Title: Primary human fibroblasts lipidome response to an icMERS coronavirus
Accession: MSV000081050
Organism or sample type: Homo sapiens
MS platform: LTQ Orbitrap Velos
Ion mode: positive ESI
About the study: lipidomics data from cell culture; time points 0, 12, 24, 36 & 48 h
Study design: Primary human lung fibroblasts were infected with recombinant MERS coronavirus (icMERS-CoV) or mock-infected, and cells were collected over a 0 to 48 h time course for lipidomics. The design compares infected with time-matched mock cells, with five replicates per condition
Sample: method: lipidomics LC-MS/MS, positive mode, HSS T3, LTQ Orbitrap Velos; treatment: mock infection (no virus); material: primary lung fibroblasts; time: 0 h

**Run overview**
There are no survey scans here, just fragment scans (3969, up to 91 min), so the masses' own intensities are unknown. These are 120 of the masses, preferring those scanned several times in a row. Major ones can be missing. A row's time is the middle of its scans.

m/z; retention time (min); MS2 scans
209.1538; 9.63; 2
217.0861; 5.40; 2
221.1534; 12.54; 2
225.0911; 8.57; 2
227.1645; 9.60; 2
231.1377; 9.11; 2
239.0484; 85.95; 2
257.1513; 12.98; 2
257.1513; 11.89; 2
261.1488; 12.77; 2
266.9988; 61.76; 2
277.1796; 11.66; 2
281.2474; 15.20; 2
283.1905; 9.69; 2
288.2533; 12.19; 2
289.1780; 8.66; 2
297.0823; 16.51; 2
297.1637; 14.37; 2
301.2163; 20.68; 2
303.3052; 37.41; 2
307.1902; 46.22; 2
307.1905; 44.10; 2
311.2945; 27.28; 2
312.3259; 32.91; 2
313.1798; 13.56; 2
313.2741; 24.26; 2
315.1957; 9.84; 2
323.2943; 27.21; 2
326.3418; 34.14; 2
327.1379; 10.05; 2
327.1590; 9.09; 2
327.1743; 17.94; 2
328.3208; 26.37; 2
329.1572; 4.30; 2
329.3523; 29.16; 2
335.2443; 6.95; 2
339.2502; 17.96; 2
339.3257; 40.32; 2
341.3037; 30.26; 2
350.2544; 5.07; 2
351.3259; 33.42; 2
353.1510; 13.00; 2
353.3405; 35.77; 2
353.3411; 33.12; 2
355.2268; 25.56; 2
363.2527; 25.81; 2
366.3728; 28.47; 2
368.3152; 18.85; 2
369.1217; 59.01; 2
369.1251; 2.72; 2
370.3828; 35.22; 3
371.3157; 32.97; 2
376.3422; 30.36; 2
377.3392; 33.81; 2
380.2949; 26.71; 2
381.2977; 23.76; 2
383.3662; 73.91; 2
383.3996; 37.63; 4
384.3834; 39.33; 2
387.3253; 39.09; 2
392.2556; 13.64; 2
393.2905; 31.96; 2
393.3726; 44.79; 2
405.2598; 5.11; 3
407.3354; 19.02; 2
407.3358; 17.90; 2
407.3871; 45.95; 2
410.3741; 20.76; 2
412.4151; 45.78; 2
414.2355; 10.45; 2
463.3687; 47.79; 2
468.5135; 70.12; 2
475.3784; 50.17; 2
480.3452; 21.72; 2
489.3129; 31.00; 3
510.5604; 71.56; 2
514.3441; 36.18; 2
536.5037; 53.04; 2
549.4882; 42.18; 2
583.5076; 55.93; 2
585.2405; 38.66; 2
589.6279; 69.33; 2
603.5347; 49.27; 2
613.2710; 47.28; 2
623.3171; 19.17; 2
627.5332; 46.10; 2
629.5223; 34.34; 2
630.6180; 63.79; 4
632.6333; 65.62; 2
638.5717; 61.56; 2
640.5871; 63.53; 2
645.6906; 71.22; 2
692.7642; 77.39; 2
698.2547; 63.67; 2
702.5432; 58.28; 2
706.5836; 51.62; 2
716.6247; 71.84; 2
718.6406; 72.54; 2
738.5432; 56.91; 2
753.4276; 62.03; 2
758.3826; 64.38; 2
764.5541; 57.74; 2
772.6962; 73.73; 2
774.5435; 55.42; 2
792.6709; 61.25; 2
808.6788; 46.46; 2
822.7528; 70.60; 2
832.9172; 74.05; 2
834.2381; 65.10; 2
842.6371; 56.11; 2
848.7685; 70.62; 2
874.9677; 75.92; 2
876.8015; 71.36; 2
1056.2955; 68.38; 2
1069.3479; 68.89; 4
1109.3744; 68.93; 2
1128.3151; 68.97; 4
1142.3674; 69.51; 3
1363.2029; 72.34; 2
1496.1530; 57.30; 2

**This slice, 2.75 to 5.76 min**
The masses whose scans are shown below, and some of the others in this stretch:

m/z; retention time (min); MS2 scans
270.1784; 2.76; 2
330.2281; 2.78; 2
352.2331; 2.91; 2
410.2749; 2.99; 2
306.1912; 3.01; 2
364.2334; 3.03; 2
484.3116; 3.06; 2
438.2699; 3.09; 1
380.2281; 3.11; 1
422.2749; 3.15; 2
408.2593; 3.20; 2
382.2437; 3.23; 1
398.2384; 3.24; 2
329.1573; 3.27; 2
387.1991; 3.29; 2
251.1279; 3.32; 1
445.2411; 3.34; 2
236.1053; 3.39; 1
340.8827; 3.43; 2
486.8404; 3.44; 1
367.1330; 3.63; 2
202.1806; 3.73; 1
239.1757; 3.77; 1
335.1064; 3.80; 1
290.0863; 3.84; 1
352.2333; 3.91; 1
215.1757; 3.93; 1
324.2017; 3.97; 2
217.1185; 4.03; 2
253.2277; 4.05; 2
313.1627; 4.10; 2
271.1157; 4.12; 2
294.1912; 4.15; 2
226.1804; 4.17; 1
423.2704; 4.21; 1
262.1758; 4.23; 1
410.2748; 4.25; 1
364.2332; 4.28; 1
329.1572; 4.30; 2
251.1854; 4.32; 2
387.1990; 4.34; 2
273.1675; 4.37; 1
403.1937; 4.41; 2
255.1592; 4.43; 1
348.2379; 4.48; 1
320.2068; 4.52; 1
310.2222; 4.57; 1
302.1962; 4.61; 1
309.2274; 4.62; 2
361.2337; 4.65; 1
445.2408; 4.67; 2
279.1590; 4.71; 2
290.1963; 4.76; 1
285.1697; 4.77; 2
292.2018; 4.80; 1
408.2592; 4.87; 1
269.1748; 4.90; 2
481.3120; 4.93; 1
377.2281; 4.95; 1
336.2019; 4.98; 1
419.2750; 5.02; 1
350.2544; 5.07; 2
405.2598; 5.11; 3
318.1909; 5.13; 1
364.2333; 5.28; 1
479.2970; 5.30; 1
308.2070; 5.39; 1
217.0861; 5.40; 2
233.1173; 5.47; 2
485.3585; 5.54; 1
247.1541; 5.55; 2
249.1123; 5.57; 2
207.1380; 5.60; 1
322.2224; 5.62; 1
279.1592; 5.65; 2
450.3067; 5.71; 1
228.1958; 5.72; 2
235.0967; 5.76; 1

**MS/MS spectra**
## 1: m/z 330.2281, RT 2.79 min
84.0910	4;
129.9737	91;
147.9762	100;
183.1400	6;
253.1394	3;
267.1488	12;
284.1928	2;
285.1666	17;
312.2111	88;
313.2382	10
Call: Composition C17H32NO5+; not identified further. A better scan would help confirm this. Much of the strong signal is not assigned to this ion.

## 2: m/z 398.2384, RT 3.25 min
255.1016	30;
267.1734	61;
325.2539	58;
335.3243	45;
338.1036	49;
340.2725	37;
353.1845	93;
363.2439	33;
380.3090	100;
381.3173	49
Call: Ion formula probably C17H36NO9+. This ion alone may not settle the call. Much of the strong signal is not assigned to this ion.

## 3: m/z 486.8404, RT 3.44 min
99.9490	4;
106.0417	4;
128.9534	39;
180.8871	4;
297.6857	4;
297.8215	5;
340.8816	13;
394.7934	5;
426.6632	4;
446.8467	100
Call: Likely inorganic or metal-containing ion. Confidence 0.65.

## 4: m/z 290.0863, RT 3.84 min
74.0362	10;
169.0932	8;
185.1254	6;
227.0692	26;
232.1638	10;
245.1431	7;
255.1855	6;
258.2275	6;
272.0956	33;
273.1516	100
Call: Ion formula probably C10H13N5NaO4+. This ion alone may not settle the call. Much of the strong signal is not assigned to this ion.

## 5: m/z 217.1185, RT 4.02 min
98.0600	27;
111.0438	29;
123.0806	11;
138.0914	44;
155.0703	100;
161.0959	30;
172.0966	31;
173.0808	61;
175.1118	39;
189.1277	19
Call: Losses from the precursor: CH3NO to 172.0966. By mass alone: 173.0808 C8H13O4+, 172.0966 C8H14NO3+, 155.0703 C8H11O3+, 138.0914 C8H12NO+, 123.0806 C8H11O+, 111.0438 C6H7O2+, 98.0600 C5H8NO+. Formula candidates: C9H17N2O4+, score 0.44.

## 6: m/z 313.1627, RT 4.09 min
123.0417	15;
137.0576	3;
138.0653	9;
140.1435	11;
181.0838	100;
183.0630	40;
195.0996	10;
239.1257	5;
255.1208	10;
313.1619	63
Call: Ion C14H26NaO6+, likely [M+Na]+ of C14H26O6; structure open. Confidence 0.88.
Peak formulas, by exact mass: 313.1619 precursor; 255.1208 C11H20NaO5+ loss of C3H6O; 239.1257 C11H20NaO4+ loss of C3H6O2; 195.0996 C9H16NaO3+ loss of C5H10O3; 183.0630 C7H12NaO4+ loss of C7H14O2; 181.0838 C8H14NaO3+ loss of C6H12O3; 123.0417 C5H8NaO2+ loss of C9H18O4

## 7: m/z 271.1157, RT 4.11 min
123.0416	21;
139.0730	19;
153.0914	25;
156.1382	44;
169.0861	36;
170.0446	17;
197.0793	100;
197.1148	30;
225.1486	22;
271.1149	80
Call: Losses from the precursor: C2H2O3 to 197.1148, C5H8O4 to 139.0730.

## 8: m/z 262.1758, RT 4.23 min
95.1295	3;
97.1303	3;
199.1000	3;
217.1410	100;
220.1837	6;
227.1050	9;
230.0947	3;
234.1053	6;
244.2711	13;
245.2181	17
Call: Ion formula probably C11H24N3O4+. Confidence 0.59.

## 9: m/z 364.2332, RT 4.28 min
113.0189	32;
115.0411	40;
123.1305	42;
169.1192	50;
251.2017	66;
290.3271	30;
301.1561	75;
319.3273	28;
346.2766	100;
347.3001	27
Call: Unknown.

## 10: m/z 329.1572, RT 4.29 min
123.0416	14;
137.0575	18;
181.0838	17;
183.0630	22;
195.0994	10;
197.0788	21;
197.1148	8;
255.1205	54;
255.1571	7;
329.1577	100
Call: Losses from the precursor: C2H2O3 to 255.1571, C5H8O4 to 197.1148. Formula candidates: C14H26NaO7+, score 0.19.

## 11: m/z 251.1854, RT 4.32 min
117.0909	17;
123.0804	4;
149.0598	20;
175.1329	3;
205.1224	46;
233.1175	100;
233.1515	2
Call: Ion formula probably C12H27O5+. Much of the strong signal is not assigned to this ion.

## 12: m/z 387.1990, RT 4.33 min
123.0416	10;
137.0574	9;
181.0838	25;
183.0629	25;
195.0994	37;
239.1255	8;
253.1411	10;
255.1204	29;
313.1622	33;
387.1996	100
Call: Ion C17H32NaO8+, likely [M+Na]+ of C17H32O8; structure open. Confidence 0.86.
Peak formulas, by exact mass: 387.1996 precursor; 313.1622 C14H26NaO6+ loss of C3H6O2; 255.1204 C11H20NaO5+ loss of C6H12O3; 253.1411 C12H22NaO4+ loss of C5H10O4; 239.1255 C11H20NaO4+ loss of C6H12O4; 195.0994 C9H16NaO3+ loss of C8H16O5; 183.0629 C7H12NaO4+; 181.0838 C8H14NaO3+; 137.0574 C6H10NaO2+; 123.0416 C5H8NaO2+

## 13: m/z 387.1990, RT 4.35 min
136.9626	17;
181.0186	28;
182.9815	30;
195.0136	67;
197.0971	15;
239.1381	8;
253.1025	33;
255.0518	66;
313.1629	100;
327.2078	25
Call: Ion formula probably C17H32NaO8+. A better scan would help confirm this.

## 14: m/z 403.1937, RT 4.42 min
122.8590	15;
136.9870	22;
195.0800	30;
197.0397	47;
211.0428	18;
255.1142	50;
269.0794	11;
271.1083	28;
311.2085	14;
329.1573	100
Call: Ion formula probably C17H32NaO9+. A better scan would help confirm this.

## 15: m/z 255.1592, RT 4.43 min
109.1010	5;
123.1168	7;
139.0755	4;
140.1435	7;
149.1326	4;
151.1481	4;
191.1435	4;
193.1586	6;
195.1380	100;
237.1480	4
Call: Ion C14H23O4+, likely [M+H]+ of C14H22O4; structure open. Confidence 0.86.
Peak formulas, by exact mass: 195.1380 C12H19O2+ loss of C2H4O2; 193.1586 C13H21O+ loss of CH2O3; 151.1481 C11H19+ loss of C3H4O4; 149.1326 C11H17+ loss of C3H6O4; 139.0755 C8H11O2+ loss of C6H12O2; 123.1168 C9H15+ loss of C5H8O4; 109.1010 C8H13+ loss of C6H10O4

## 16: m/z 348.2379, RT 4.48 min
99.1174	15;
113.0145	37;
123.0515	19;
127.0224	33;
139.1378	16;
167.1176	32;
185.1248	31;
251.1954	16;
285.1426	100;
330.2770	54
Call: Ion formula probably C17H34NO6+. A better scan would help confirm this. Much of the strong signal is not assigned to this ion.

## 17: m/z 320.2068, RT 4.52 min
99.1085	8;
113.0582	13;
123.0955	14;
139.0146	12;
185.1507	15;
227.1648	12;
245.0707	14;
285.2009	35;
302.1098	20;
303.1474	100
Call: Ion formula probably C15H30NO6+. A better scan would help confirm this. Much of the strong signal is not assigned to this ion.

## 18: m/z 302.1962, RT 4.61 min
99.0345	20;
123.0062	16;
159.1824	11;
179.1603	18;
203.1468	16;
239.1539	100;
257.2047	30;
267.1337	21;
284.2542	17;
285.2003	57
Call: Ion formula probably C15H28NO5+. A better scan would help confirm this. Much of the strong signal is not assigned to this ion.

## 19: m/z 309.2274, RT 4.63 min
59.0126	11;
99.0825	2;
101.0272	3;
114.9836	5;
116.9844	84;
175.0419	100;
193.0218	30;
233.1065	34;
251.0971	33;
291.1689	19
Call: Composition C15H33O6+; not identified further. A better scan would help confirm this. Much of the strong signal is not assigned to this ion.

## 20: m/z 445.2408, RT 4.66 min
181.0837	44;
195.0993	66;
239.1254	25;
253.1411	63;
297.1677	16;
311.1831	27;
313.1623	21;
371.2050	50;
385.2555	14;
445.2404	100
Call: Ion formula probably C20H38NaO9+. Confidence 0.69.
Peak formulas, by exact mass: 445.2404 precursor; 313.1623 C14H26NaO6+ loss of C6H12O3; 311.1831 C15H28NaO5+ loss of C5H10O4; 297.1677 C14H26NaO5+ loss of C6H12O4; 253.1411 C12H22NaO4+ loss of C8H16O5; 239.1254 C11H20NaO4+; 195.0993 C9H16NaO3+; 181.0837 C8H14NaO3+

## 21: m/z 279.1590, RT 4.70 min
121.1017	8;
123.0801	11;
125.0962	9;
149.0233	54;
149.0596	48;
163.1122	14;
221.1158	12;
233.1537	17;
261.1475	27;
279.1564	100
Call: Ion C16H23O4+, likely [M+H]+ of C16H22O4; structure open. Confidence 0.80. Likely class: Benzene and substituted derivatives. A better scan would help confirm this.
Peak formulas, by exact mass: 279.1564 precursor; 261.1475 C16H21O3+ loss of H2O; 233.1537 C15H21O2+ loss of CH2O2; 163.1122 C11H15O+ loss of C5H8O3; 149.0596 C9H9O2+ loss of C7H14O2; 149.0233 C8H5O3+ loss of C8H18O; 125.0962 C8H13O+ loss of C8H10O3; 123.0801 C8H11O+ loss of C8H12O3; 121.1017 C9H13+ loss of C7H10O4

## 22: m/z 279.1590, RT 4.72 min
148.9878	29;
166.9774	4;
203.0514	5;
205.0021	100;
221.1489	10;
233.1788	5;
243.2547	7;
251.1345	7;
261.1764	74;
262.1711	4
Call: Composition C16H23O4+; not identified further. A better scan would help confirm this. Much of the strong signal is not assigned to this ion.

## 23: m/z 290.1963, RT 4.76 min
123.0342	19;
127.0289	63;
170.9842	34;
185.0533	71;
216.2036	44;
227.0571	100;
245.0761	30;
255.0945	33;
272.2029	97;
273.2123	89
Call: Ion formula probably C14H28NO5+. A better scan would help confirm this. Much of the strong signal is not assigned to this ion.

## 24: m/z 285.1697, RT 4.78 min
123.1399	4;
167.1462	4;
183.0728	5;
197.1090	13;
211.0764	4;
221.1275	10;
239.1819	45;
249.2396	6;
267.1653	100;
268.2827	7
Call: Ion formula probably C15H25O5+. A better scan would help confirm this. Much of the strong signal is not assigned to this ion.

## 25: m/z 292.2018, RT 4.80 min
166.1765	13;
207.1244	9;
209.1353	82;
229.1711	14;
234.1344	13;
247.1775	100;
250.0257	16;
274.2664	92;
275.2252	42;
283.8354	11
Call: No confident match or formula.

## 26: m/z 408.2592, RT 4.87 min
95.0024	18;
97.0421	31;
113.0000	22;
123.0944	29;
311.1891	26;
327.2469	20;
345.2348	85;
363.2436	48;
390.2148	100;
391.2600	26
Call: Ion formula probably C19H38NO8+. A better scan would help confirm this. Much of the strong signal is not assigned to this ion.

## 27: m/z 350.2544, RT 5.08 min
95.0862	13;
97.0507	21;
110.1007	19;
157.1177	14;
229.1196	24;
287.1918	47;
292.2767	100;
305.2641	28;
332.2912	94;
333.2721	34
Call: By mass alone: 97.0507 C3H5N4+.

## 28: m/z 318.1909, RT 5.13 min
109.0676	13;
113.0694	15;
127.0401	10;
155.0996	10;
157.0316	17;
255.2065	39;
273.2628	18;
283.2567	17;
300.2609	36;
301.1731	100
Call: Ion formula probably C15H28NO6+. A better scan would help confirm this. Much of the strong signal is not assigned to this ion.

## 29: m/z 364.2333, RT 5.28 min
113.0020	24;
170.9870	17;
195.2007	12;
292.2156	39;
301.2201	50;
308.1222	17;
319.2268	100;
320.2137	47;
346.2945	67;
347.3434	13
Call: Ion formula probably C17H34NO7+. This ion alone may not settle the call. Much of the strong signal is not assigned to this ion.

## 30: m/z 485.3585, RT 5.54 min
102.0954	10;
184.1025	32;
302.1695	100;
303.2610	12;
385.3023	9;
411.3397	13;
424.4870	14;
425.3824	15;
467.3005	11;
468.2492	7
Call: Composition C26H49N2O6+; not identified further. A better scan would help confirm this.

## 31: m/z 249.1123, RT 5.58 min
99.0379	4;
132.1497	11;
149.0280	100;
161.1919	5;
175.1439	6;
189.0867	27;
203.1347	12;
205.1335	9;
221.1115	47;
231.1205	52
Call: Composition C14H17O4+; not identified further. A better scan would help confirm this. Much of the strong signal is not assigned to this ion.

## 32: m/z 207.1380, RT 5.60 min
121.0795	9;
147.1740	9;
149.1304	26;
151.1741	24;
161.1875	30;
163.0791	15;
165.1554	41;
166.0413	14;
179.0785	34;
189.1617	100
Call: Composition C13H19O2+; not identified further. A better scan would help confirm this. Much of the strong signal is not assigned to this ion.

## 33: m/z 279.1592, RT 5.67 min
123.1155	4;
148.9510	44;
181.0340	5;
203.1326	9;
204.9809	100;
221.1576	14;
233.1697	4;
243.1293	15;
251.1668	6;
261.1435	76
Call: Ion formula probably C16H23O4+. A better scan would help confirm this. Much of the strong signal is not assigned to this ion.

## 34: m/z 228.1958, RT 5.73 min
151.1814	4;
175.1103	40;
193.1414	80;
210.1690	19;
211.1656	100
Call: Composition C13H26NO2+; not identified further. A better scan would help confirm this. Much of the strong signal is not assigned to this ion.

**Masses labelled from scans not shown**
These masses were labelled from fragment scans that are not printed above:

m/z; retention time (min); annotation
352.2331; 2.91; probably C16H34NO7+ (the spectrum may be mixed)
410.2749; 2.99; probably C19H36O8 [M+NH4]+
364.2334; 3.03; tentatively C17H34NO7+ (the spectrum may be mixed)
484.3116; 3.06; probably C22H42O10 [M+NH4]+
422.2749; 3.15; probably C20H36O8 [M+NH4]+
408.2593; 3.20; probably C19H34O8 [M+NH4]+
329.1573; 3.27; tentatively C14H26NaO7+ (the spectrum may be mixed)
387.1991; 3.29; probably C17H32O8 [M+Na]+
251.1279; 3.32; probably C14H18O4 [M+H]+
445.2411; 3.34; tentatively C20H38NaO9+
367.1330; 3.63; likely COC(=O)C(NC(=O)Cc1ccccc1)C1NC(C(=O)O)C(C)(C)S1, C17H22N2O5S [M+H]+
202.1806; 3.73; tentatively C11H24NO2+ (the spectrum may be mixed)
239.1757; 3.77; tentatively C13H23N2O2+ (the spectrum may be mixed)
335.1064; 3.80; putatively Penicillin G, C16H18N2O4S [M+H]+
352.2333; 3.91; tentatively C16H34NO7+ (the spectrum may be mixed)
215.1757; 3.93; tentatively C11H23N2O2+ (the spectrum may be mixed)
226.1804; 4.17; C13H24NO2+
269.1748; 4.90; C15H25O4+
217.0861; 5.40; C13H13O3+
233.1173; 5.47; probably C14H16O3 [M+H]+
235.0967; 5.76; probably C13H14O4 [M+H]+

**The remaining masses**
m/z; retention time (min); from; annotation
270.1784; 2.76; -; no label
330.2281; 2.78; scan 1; probably C17H32NO5+ (the spectrum may be mixed)
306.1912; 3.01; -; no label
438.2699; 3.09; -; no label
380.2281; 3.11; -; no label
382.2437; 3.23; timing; probably [M+NH4]+ of the molecule that gives 387.1991 (C17H32O8)
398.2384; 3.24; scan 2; tentatively C17H36NO9+ (the spectrum may be mixed)
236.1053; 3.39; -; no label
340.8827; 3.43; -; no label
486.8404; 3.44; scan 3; probably an inorganic or metal-containing ion
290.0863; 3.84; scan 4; tentatively C10H13N5NaO4+ (the spectrum may be mixed)
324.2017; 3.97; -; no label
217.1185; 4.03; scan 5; no label
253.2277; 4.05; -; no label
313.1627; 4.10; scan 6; probably C14H26O6 [M+Na]+
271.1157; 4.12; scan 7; no label
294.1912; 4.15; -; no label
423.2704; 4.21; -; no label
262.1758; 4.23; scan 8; tentatively C11H24N3O4+
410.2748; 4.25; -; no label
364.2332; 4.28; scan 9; no label
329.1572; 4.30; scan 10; no label
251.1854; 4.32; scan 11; tentatively C12H27O5+ (the spectrum may be mixed)
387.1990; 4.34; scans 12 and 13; probably C17H32O8 [M+Na]+
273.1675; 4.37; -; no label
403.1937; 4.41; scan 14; tentatively C17H32NaO9+
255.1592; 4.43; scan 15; probably C14H22O4 [M+H]+
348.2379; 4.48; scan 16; tentatively C17H34NO6+ (the spectrum may be mixed)
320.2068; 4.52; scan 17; tentatively C15H30NO6+ (the spectrum may be mixed)
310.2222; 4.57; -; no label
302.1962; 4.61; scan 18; tentatively C15H28NO5+ (the spectrum may be mixed)
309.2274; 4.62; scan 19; probably C15H33O6+ (the spectrum may be mixed)
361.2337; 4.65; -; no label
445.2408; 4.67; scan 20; tentatively C20H38NaO9+
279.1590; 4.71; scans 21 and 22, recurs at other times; probably C16H22O4 [M+H]+ (perhaps background, or a peak's tail)
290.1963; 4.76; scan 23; tentatively C14H28NO5+ (the spectrum may be mixed)
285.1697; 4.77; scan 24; tentatively C15H25O5+ (the spectrum may be mixed)
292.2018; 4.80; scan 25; no label
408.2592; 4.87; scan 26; tentatively C19H38NO8+ (the spectrum may be mixed)
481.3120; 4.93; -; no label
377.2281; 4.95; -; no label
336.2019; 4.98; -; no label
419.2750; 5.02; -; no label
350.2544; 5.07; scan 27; no label
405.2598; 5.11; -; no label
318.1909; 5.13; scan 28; tentatively C15H28NO6+ (the spectrum may be mixed)
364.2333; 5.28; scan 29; tentatively C17H34NO7+ (the spectrum may be mixed)
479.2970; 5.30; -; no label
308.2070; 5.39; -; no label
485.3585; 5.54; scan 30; probably C26H49N2O6+
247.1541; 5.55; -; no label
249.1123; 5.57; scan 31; probably C14H17O4+ (the spectrum may be mixed)
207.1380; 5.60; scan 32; probably C13H19O2+ (the spectrum may be mixed)
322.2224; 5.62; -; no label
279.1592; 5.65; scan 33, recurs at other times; tentatively C16H23O4+ (the spectrum may be mixed) (perhaps background, or a peak's tail)
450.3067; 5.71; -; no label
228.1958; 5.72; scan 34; probably C13H26NO2+ (the spectrum may be mixed)

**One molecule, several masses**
- At 3.29 min, 2 masses probably come from one molecule, C17H32O8: 387.1991 [M+Na]+ and 382.2437 [M+NH4]+.